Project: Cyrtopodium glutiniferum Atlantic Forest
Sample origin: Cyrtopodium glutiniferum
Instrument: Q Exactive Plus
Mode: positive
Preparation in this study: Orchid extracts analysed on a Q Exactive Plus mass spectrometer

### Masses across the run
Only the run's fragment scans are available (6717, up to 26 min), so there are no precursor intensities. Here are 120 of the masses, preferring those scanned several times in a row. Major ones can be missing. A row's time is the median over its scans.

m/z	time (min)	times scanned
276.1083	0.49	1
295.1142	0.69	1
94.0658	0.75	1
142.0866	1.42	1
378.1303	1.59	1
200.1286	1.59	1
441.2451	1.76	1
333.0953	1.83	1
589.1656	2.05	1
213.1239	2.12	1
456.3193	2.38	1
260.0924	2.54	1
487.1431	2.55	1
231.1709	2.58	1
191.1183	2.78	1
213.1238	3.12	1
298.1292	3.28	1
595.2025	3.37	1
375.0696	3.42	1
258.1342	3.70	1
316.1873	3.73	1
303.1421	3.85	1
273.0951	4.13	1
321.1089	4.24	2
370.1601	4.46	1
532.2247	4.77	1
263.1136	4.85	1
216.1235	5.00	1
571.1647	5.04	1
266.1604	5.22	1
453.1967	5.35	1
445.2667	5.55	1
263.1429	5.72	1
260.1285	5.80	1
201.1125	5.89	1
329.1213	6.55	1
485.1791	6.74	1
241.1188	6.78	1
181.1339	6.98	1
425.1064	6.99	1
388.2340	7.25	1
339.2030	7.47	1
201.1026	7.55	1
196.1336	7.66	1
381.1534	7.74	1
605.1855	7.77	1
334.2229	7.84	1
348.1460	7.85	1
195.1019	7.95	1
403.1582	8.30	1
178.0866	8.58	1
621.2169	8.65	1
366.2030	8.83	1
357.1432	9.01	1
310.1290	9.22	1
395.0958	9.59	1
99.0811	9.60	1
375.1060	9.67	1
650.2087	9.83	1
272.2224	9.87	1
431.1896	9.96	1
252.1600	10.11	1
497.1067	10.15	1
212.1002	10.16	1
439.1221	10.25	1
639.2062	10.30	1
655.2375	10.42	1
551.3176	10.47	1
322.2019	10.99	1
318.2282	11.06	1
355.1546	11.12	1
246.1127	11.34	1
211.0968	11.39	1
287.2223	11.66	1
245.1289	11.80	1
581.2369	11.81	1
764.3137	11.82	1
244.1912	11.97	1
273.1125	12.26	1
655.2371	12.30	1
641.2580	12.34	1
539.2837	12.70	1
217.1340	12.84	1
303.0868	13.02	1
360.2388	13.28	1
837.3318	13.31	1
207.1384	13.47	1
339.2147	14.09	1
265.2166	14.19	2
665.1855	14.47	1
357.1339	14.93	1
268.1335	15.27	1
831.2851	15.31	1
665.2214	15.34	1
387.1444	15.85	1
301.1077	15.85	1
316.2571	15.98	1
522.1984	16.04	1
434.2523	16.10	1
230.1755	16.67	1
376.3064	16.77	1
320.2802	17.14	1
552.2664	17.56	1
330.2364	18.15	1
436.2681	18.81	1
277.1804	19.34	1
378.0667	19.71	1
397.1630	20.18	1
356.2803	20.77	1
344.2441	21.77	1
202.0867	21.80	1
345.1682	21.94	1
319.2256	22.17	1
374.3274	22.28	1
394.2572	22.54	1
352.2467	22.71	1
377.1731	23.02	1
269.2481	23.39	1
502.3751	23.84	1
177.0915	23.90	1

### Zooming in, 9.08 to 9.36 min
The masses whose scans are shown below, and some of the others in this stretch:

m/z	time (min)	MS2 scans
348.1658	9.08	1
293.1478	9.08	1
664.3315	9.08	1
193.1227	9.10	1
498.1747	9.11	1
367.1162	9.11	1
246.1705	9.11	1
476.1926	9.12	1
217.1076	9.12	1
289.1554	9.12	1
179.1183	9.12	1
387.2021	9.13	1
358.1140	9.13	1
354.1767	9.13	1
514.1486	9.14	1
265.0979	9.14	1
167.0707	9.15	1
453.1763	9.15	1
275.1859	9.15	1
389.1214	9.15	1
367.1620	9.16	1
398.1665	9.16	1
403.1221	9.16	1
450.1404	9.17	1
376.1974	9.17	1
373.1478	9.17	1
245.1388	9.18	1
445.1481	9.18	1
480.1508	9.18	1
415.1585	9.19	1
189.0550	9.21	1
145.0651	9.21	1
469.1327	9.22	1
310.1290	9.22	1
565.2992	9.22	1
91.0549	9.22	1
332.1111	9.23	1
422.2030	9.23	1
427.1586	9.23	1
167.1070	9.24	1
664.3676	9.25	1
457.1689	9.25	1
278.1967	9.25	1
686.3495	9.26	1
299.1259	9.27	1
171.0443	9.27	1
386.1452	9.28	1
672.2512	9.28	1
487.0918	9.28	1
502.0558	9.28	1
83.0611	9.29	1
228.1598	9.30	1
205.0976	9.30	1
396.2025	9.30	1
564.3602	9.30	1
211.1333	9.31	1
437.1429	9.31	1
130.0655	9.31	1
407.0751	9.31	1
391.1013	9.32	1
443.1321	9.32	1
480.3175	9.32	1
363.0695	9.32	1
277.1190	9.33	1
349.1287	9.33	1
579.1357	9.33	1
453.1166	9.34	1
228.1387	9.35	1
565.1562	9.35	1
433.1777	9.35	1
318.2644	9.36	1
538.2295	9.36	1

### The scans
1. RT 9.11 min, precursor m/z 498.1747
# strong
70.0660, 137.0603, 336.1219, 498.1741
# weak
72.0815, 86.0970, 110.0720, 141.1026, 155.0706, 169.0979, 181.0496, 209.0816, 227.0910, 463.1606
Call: Ion C24H29NNaO9+, likely [M+Na]+ of C24H29NO9; structure open. (p = 0.93). Class: Organooxygen compounds. This ion alone may not settle the call.
Fragment ions: 70.0660: C4H8N+ | 72.0815: C4H10N+ | 86.0970: C5H12N+ | 137.0603: C8H9O2+ | 155.0706: C8H11O3+ | 181.0496: C9H9O4+ | 209.0816: C11H13O4+ | 227.0910: C9H16NaO5+ | 336.1219: C18H19NNaO4+ | 498.1741: precursor

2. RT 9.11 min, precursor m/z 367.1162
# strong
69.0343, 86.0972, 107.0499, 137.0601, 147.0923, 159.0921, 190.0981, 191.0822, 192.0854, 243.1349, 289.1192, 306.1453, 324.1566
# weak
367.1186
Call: Small ions: 159.0921 C10H11N2+, 147.0923 C9H11N2+, 107.0499 C7H7O+, 86.0972 C5H12N+, 69.0343 C4H5O+. Formula: undetermined. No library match.

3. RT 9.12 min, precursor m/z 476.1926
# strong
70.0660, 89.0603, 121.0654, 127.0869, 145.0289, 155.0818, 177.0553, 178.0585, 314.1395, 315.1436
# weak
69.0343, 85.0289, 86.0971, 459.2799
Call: Comes out with scan 1, and the two masses fit one molecule, C24H29NO9, as [M+Na]+ there and [M+H]+ here. The ion is then C24H30NO9+.
Possible structures for C24H29NO9 [M+H]+ (probability): 0.47 COc1cc(C=CC(=O)NCCc2ccc(O)cc2)ccc1OC1OC(CO)C(O)C(O)C1O | 0.30 N-feruloyl tyramine-4-O-glucoside, COc1cc(C=CC(=O)NCCc2ccc(OC3OC(CO)C(O)C(O)C3O)cc2)ccc1O | 0.23 not listed
Fragment ions: 69.0343: C4H5O+ | 70.0660: C4H8N+ | 85.0289: C4H5O2+ | 86.0971: C5H12N+ | 89.0603: C4H9O2+ | 121.0654: C8H9O+ | 145.0289: C9H5O2+ | 177.0553: C10H9O3+ | 314.1395: C18H20NO4+

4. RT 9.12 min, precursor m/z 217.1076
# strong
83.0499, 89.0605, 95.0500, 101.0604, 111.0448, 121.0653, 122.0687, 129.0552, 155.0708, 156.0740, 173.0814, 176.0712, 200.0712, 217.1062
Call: Small ions: 155.0708 C8H11O3+, 129.0552 C6H9O3+, 111.0448 C6H7O2+, 101.0604 C5H9O2+, 95.0500 C6H7O+, 89.0605 C4H9O2+, 83.0499 C5H7O+. Formula: undetermined. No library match.

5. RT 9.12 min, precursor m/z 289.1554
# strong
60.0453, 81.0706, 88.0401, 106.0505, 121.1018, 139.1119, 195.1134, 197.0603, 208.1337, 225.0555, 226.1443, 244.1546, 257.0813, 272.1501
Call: Ion C16H21N2O3+, likely [M+H]+ of C16H20N2O3; structure open. A better scan would help confirm this. (p = 0.84).
Fragment ions: 60.0453: C2H6NO+ | 81.0706: C6H9+ | 88.0401: C3H6NO2+ | 106.0505: C3H8NO3+ | 121.1018: C9H13+ | 139.1119: C9H15O+ | 195.1134: C10H15N2O2+ (loss of C6H6O) | 197.0603: C13H9O2+ | 208.1337: C12H18NO2+ (loss of C4H3NO)

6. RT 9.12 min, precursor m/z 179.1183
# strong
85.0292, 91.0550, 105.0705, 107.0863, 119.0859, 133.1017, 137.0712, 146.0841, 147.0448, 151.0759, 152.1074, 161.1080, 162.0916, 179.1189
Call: Mass differences fit NH3 to 162.0916, H2O to 161.1080, HCN to 152.1074, C3H6 to 137.0712. Ranked ion formulas (unconfirmed): C10H15N2O+ 0.95. Top candidate: [M+H]+ of C10H14N2O. Assuming C10H15N2O+: assigned ions: 162.0916 C10H12NO+, 161.1080 C10H13N2+, 152.1074 C9H14NO+, 137.0712 C7H9N2O+, 119.0859 C9H11+, 107.0863 C8H11+, 105.0705 C8H9+, 91.0550 C7H7+. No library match.

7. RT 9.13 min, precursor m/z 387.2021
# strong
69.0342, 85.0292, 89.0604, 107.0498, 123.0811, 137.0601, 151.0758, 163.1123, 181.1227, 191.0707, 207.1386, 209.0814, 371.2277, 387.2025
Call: Ion C19H31O8+, likely [M+H]+ of C19H30O8; structure open. (p = 0.95).
Fragment ions: 69.0342: C4H5O+ | 85.0292: C4H5O2+ | 89.0604: C4H9O2+ | 107.0498: C7H7O+ | 123.0811: C8H11O+ | 137.0601: C8H9O2+ | 151.0758: C9H11O2+ | 163.1123: C11H15O+ | 181.1227: C11H17O2+ | 191.0707: C11H11O3+ | 207.1386: C13H19O2+ | 209.0814: C11H13O4+ | 387.2025: precursor

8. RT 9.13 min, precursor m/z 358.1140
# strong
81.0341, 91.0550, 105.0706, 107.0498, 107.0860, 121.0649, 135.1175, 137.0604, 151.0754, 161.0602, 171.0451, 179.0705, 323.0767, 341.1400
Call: Ion C15H20NO9+, likely [M+NH4]+ of C15H16O9; structure open. (p = 0.91).
Fragment ions: 81.0341: C5H5O+ | 91.0550: C7H7+ | 105.0706: C8H9+ | 107.0498: C7H7O+ | 107.0860: C8H11+ | 121.0649: C8H9O+ | 135.1175: C10H15+ | 137.0604: C8H9O2+ | 151.0754: C9H11O2+ | 161.0602: C10H9O2+ | 171.0451: C11H7O2+ | 179.0705: C10H11O3+

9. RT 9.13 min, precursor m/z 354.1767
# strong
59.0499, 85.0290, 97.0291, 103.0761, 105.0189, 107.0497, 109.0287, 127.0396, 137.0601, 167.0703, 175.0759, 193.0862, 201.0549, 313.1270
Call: Ion C14H28NO9+, likely [M+NH4]+ of C14H24O9; structure open. A better scan would help confirm this. (p = 0.92).
Fragment ions: 59.0499: C3H7O+ | 85.0290: C4H5O2+ | 97.0291: C5H5O2+ | 103.0761: C5H11O2+ | 105.0189: C3H5O4+ | 107.0497: C7H7O+ | 109.0287: C6H5O2+ | 127.0396: C6H7O3+ | 137.0601: C8H9O2+ | 167.0703: C9H11O3+ | 175.0759: C11H11O2+ | 193.0862: C11H13O3+

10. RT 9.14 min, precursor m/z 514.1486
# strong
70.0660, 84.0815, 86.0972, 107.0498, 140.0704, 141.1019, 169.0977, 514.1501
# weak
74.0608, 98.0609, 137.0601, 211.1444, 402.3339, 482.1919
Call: Comes out with scan 1, and the two masses fit one molecule, C24H29NO9, as [M+Na]+ there and [M+K]+ here. That would make the ion C24H29KNO9+.
Fragment ions: 70.0660: C4H8N+ | 74.0608: C3H8NO+ | 84.0815: C5H10N+ | 86.0972: C5H12N+ | 98.0609: C5H8NO+ | 107.0498: C7H7O+ | 137.0601: C8H9O2+ | 140.0704: C7H10NO2+ | 514.1501: precursor

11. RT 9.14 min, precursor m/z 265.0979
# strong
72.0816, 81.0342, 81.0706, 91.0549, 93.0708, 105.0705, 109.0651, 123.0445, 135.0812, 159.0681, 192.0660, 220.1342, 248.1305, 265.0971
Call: Small ions: 135.0812 C9H11O+, 123.0445 C7H7O2+, 109.0651 C7H9O+, 105.0705 C8H9+, 93.0708 C7H9+, 91.0549 C7H7+, 81.0706 C6H9+, 81.0342 C5H5O+, 72.0816 C4H10N+. Formula: undetermined. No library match.

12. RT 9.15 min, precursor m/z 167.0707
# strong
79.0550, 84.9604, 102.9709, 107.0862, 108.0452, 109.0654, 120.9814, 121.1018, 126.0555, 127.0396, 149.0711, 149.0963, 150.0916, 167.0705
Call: Tentative composition C9H11O3+.

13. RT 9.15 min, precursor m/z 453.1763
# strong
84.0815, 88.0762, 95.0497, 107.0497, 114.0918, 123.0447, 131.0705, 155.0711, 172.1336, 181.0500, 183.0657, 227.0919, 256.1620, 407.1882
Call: Small ions: 155.0711 C8H11O3+, 123.0447 C7H7O2+, 114.0918 C6H12NO+, 107.0497 C7H7O+, 95.0497 C6H7O+, 88.0762 C4H10NO+, 84.0815 C5H10N+. Formula: undetermined. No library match.

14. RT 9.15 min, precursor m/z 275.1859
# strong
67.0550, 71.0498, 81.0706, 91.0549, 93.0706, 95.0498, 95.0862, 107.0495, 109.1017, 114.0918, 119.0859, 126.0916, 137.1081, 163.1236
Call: Small ions: 163.1236 C10H15N2+, 137.1081 C8H13N2+, 126.0916 C7H12NO+, 114.0918 C6H12NO+, 109.1017 C8H13+, 95.0862 C7H11+, 81.0706 C6H9+, 71.0498 C4H7O+, 67.0550 C5H7+. Formula: undetermined. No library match.

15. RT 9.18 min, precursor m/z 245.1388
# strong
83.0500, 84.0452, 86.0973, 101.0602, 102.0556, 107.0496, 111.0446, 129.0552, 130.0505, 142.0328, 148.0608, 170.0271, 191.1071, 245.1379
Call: Mass differences fit 3 H2O to 191.1071. Small ions: 129.0552 C6H9O3+, 111.0446 C6H7O2+, 101.0602 C5H9O2+, 86.0973 C5H12N+, 84.0452 C4H6NO+, 83.0500 C5H7O+. Formula: undetermined. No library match.

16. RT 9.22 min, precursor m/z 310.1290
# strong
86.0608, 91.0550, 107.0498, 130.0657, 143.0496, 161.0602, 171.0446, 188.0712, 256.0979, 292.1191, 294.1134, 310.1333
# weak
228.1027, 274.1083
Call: Ion C15H20NO6+, likely [M+H]+ of C15H19NO6; structure open. (p = 0.98).
Fragment ions: 86.0608: C4H8NO+ | 91.0550: C7H7+ | 107.0498: C7H7O+ | 130.0657: C9H8N+ | 143.0496: C10H7O+ | 161.0602: C10H9O2+ | 188.0712: C11H10NO2+ | 228.1027: C14H14NO2+ | 256.0979: C15H14NO3+ (loss of 3 H2O) | 274.1083: C15H16NO4+ (loss of 2 H2O) | 292.1191: C15H18NO5+ (loss of H2O) | 310.1333: precursor

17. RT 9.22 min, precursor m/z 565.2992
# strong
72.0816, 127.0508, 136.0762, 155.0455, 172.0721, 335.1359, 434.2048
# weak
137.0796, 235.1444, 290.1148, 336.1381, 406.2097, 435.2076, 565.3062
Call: Ion C26H41N6O8+, likely [M+H]+ of C26H40N6O8; structure open. (p = 1.00).
Fragment ions: 72.0816: C4H10N+ | 127.0508: C5H7N2O2+ | 136.0762: C8H10NO+ | 155.0455: C6H7N2O3+ | 172.0721: C6H10N3O3+ | 290.1148: C14H16N3O4+ | 406.2097: C19H28N5O5+ | 434.2048: C20H28N5O6+ | 565.3062: precursor

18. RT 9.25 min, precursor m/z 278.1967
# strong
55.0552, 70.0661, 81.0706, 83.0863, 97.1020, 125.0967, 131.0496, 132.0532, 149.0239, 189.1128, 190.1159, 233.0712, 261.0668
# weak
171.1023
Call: Ion C13H28NO5+, likely [M+NH4]+ of C13H24O5; structure open. (p = 0.95).
Possible structures for C13H24O5 [M+NH4]+ (probability): 0.17 9-(4-hydroxybutoxy)-9-oxononanoic acid, O=C(O)CCCCCCCC(=O)OCCCCO | 0.12 9-(2-hydroxybutoxy)-9-oxononanoic acid, CCC(O)COC(=O)CCCCCCCC(=O)O | 0.71 not listed
Fragment ions: 55.0552: C4H7+ | 81.0706: C6H9+ | 83.0863: C6H11+ | 97.1020: C7H13+ | 125.0967: C8H13O+ | 131.0496: C9H7O+ | 189.1128: C9H17O4+ (loss of C4H11NO)

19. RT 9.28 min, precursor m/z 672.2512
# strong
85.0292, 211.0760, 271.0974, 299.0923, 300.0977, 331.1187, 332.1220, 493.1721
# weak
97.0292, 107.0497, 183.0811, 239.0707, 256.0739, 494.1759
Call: Ion C30H42NO16+, likely [M+NH4]+ of C30H38O16; structure open. (p = 0.98). Class: Organooxygen compounds.
Fragment ions: 85.0292: C4H5O2+ | 97.0292: C5H5O2+ | 107.0497: C7H7O+ | 183.0811: C13H11O+ | 211.0760: C14H11O2+ | 239.0707: C15H11O3+ | 271.0974: C16H15O4+ | 299.0923: C17H15O5+ | 331.1187: C18H19O6+ | 493.1721: C24H29O11+

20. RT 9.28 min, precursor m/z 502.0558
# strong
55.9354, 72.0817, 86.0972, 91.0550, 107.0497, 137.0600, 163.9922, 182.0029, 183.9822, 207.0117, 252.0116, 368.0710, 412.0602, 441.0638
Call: Small ions: 107.0497 C7H7O+, 91.0550 C7H7+, 86.0972 C5H12N+. Formula: undetermined. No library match.

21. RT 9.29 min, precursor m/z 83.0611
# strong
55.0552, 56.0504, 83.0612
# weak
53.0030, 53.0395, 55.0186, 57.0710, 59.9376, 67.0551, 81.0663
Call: Tentative composition C4H7N2+.

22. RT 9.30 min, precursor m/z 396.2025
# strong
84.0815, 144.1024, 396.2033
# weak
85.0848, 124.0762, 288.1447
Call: Tentative composition C20H30NO7+. (p = 0.72).
Fragment ions: 84.0815: C5H10N+ | 144.1024: C7H14NO2+ | 396.2033: precursor

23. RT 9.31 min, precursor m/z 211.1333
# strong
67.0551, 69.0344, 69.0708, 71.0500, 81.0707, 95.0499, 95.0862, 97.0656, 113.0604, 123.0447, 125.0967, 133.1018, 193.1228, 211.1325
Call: Ion C12H19O3+, likely [M+H]+ of C12H18O3; structure open. (p = 0.81).
Fragment ions: 67.0551: C5H7+ | 69.0344: C4H5O+ | 69.0708: C5H9+ | 71.0500: C4H7O+ | 81.0707: C6H9+ | 95.0499: C6H7O+ | 95.0862: C7H11+ | 97.0656: C6H9O+ | 113.0604: C6H9O2+ (loss of C6H10O) | 123.0447: C7H7O2+ (loss of C5H12O) | 125.0967: C8H13O+ (loss of C4H6O2) | 133.1018: C10H13+ (loss of C2H6O3) | 193.1228: C12H17O2+ (loss of H2O) | 211.1325: precursor

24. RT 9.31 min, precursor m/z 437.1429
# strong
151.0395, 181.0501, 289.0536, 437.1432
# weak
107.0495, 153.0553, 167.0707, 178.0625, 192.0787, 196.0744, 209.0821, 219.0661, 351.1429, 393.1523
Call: Ion C19H26NaO10+, likely [M+Na]+ of C19H26O10; structure open. (p = 0.98).
Possible structures for C19H26O10 [M+Na]+ (probability): 0.10 CC(CCc1ccc(O)cc1)OC1OC(COC(=O)CC(=O)O)C(O)C(O)C1O (in silico) | 0.04 CC(C)c1ccc(CO)c(OC2OC(COC(=O)CC(=O)O)C(O)C(O)C2O)c1 | 0.86 not listed
Fragment ions: 107.0495: C7H7O+ | 151.0395: C8H7O3+ | 153.0553: C8H9O3+ | 167.0707: C9H11O3+ | 178.0625: C10H10O3+• | 181.0501: C9H9O4+ | 192.0787: C11H12O3+• | 196.0744: C10H12O4+• | 209.0821: C11H13O4+ | 219.0661: C12H11O4+ | 351.1429: C16H24NaO7+ (loss of C3H2O3) | 437.1432: precursor

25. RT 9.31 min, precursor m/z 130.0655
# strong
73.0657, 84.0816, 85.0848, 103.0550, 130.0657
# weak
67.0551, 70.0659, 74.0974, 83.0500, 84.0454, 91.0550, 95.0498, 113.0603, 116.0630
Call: Tentative composition C9H8N+. The call may need more than this one scan.

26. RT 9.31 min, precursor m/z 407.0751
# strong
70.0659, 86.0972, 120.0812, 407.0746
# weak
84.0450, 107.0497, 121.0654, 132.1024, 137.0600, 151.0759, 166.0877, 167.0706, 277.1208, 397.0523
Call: Small ions: 132.1024 C6H14NO2+, 121.0654 C8H9O+, 120.0812 C8H10N+, 107.0497 C7H7O+, 86.0972 C5H12N+, 84.0450 C4H6NO+, 70.0659 C4H8N+. Formula: undetermined. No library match.

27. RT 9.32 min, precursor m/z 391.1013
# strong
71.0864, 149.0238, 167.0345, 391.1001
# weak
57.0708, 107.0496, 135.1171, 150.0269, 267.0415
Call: Ion C17H20NaO9+, likely [M+Na]+ of C17H20O9; structure open. This ion alone may not settle the call. (p = 0.88).
Fragment ions: 57.0708: C4H9+ | 71.0864: C5H11+ | 149.0238: C8H5O3+ | 167.0345: C8H7O4+ | 391.1001: precursor

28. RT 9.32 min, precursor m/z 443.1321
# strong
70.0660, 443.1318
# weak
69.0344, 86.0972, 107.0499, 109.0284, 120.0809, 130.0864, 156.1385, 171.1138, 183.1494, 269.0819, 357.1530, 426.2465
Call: Small ions: 171.1138 C8H15N2O2+, 107.0499 C7H7O+, 86.0972 C5H12N+, 70.0660 C4H8N+, 69.0344 C4H5O+. Ranked ion formulas (unconfirmed): C19H19N6O7+ 0.12. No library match.

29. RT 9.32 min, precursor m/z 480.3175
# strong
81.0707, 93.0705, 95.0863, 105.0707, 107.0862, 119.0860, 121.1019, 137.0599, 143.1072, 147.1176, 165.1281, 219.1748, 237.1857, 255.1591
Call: Ion C23H46NO9+, likely [M+NH4]+ of C23H42O9; structure open. (p = 0.95).
Fragment ions: 81.0707: C6H9+ | 93.0705: C7H9+ | 95.0863: C7H11+ | 105.0707: C8H9+ | 107.0862: C8H11+ | 119.0860: C9H11+ | 121.1019: C9H13+ | 137.0599: C8H9O2+ | 143.1072: C8H15O2+ | 147.1176: C11H15+ | 165.1281: C11H17O+ | 219.1748: C15H23O+ | 237.1857: C15H25O2+

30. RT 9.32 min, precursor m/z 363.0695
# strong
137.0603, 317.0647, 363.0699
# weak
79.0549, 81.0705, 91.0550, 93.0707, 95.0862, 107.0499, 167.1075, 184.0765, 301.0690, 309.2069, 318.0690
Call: Ion C15H16NaO9+, likely [M+Na]+ of C15H16O9; structure open. (p = 0.94).
Fragment ions: 79.0549: C6H7+ | 81.0705: C6H9+ | 91.0550: C7H7+ | 93.0707: C7H9+ | 95.0862: C7H11+ | 107.0499: C7H7O+ | 137.0603: C8H9O2+ | 301.0690: C14H14NaO6+ (loss of CH2O3) | 317.0647: C14H14NaO7+ (loss of CH2O2) | 363.0699: precursor

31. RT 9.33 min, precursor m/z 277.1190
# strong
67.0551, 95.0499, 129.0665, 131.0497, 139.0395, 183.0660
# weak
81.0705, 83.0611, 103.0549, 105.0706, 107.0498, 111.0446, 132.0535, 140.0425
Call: The ion is C14H17N2O4+. (p = 0.99).
Fragment ions: 67.0551: C5H7+ | 81.0705: C6H9+ | 83.0611: C4H7N2+ | 95.0499: C6H7O+ | 103.0549: C8H7+ | 105.0706: C8H9+ | 107.0498: C7H7O+ | 111.0446: C6H7O2+ | 129.0665: C5H9N2O2+ | 131.0497: C9H7O+ | 139.0395: C7H7O3+ | 183.0660: C9H11O4+ (loss of C5H6N2)

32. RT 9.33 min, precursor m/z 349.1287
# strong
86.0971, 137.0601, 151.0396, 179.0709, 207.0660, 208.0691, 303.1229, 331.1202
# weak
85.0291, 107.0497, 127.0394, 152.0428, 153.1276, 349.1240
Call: Formula C18H20O7 ([M+H]+), rings plus double bonds: 9. No structure assigned.
Fragment ions: 85.0291: C4H5O2+ | 107.0497: C7H7O+ | 127.0394: C6H7O3+ | 137.0601: C8H9O2+ | 151.0396: C8H7O3+ | 153.1276: C10H17O+ | 179.0709: C10H11O3+ | 207.0660: C11H11O4+ | 331.1202: C18H19O6+ (loss of H2O)

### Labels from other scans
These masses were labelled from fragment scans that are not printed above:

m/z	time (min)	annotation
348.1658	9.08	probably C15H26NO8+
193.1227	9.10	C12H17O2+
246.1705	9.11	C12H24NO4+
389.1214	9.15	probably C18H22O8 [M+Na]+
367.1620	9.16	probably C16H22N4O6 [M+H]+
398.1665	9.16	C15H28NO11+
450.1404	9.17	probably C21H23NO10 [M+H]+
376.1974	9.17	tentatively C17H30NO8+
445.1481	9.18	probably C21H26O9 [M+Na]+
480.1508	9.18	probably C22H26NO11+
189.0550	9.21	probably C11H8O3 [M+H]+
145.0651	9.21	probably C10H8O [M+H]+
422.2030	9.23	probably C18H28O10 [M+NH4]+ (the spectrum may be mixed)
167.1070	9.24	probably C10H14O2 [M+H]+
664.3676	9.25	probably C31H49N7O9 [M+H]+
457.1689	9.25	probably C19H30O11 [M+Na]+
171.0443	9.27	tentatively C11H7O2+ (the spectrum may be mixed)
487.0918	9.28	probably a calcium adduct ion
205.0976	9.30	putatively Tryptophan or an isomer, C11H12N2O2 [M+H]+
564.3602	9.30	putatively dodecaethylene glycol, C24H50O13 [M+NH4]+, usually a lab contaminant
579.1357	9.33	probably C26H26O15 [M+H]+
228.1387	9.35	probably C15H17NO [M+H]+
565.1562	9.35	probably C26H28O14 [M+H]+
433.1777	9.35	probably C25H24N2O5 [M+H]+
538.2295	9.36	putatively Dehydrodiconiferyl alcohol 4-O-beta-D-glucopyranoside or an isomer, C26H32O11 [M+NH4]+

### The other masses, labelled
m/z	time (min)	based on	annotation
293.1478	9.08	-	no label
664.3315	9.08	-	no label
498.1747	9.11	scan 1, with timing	probably [M+Na]+ of the molecule that gives 476.1926 (C24H29NO9)
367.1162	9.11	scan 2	no label
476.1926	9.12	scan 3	probably C24H29NO9 [M+H]+
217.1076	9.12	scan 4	no label
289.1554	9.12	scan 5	probably C16H20N2O3 [M+H]+
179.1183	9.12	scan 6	no label
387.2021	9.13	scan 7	probably C19H30O8 [M+H]+
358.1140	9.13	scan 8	probably C15H16O9 [M+NH4]+
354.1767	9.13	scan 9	probably C14H24O9 [M+NH4]+
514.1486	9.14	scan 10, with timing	probably [M+K]+ of the molecule that gives 476.1926 (C24H29NO9)
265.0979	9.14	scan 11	no label
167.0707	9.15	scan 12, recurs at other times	tentatively C9H11O3+ (perhaps background, or a peak's tail)
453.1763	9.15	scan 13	no label
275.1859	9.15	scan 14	no label
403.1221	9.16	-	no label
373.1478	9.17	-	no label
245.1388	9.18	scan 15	no label
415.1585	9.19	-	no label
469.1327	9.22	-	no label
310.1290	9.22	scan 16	probably C15H19NO6 [M+H]+
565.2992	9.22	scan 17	probably C26H40N6O8 [M+H]+
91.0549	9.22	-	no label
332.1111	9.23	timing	probably [M+Na]+ of the molecule that gives 310.1290 (C15H19NO6)
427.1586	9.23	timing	probably [M+Na]+ of the molecule that gives 422.2030 (C18H28O10)
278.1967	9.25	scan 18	probably C13H24O5 [M+NH4]+
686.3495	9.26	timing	probably [M+Na]+ of the molecule that gives 664.3676 (C31H49N7O9)
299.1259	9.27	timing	probably [M+K]+ of the molecule that gives 278.1967 (C13H24O5)
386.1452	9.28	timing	probably [M+NH4]+ of the molecule that gives 391.1013 (C17H20O9)
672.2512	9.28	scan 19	probably C30H38O16 [M+NH4]+
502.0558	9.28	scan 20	no label
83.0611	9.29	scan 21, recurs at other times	tentatively C4H7N2+ (perhaps background, or a peak's tail)
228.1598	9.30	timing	probably [M+NH4]+ of the molecule that gives 211.1333 (C12H18O3)
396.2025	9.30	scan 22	tentatively C20H30NO7+
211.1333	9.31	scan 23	probably C12H18O3 [M+H]+
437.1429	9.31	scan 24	probably C19H26O10 [M+Na]+
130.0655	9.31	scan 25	tentatively C9H8N+
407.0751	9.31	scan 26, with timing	probably [M+K]+ of the molecule that gives 391.1013 (C17H20O9)
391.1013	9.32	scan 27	probably C17H20O9 [M+Na]+
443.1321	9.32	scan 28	no label
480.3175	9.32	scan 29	probably C23H42O9 [M+NH4]+
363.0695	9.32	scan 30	probably C15H16O9 [M+Na]+
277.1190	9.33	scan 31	C14H17N2O4+
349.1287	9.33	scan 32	probably C18H20O7 [M+H]+
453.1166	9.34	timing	probably [M+K]+ of the molecule that gives 437.1429 (C19H26O10)
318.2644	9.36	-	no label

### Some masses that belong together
- At 9.12 min, 3 masses probably come from one molecule, C24H29NO9: 476.1926 [M+H]+, 498.1747 [M+Na]+ and 514.1486 [M+K]+.
- At 9.22 min, 2 masses probably come from one molecule, C15H19NO6: 310.1290 [M+H]+ and 332.1111 [M+Na]+.
- At 9.23 min, 2 masses probably come from one molecule, C18H28O10: 422.2030 [M+NH4]+ and 427.1586 [M+Na]+.
- At 9.25 min, 2 masses probably come from one molecule, C31H49N7O9: 664.3676 [M+H]+ and 686.3495 [M+Na]+.
- At 9.25 min, 2 masses probably come from one molecule, C13H24O5: 278.1967 [M+NH4]+ and 299.1259 [M+K]+.
- At 9.31 min, 2 masses probably come from one molecule, C12H18O3: 211.1333 [M+H]+ and 228.1598 [M+NH4]+.
- At 9.31 min, 2 masses probably come from one molecule, C19H26O10: 437.1429 [M+Na]+ and 453.1166 [M+K]+.
- At 9.32 min, 3 masses probably come from one molecule, C17H20O9: 391.1013 [M+Na]+, 386.1452 [M+NH4]+ and 407.0751 [M+K]+.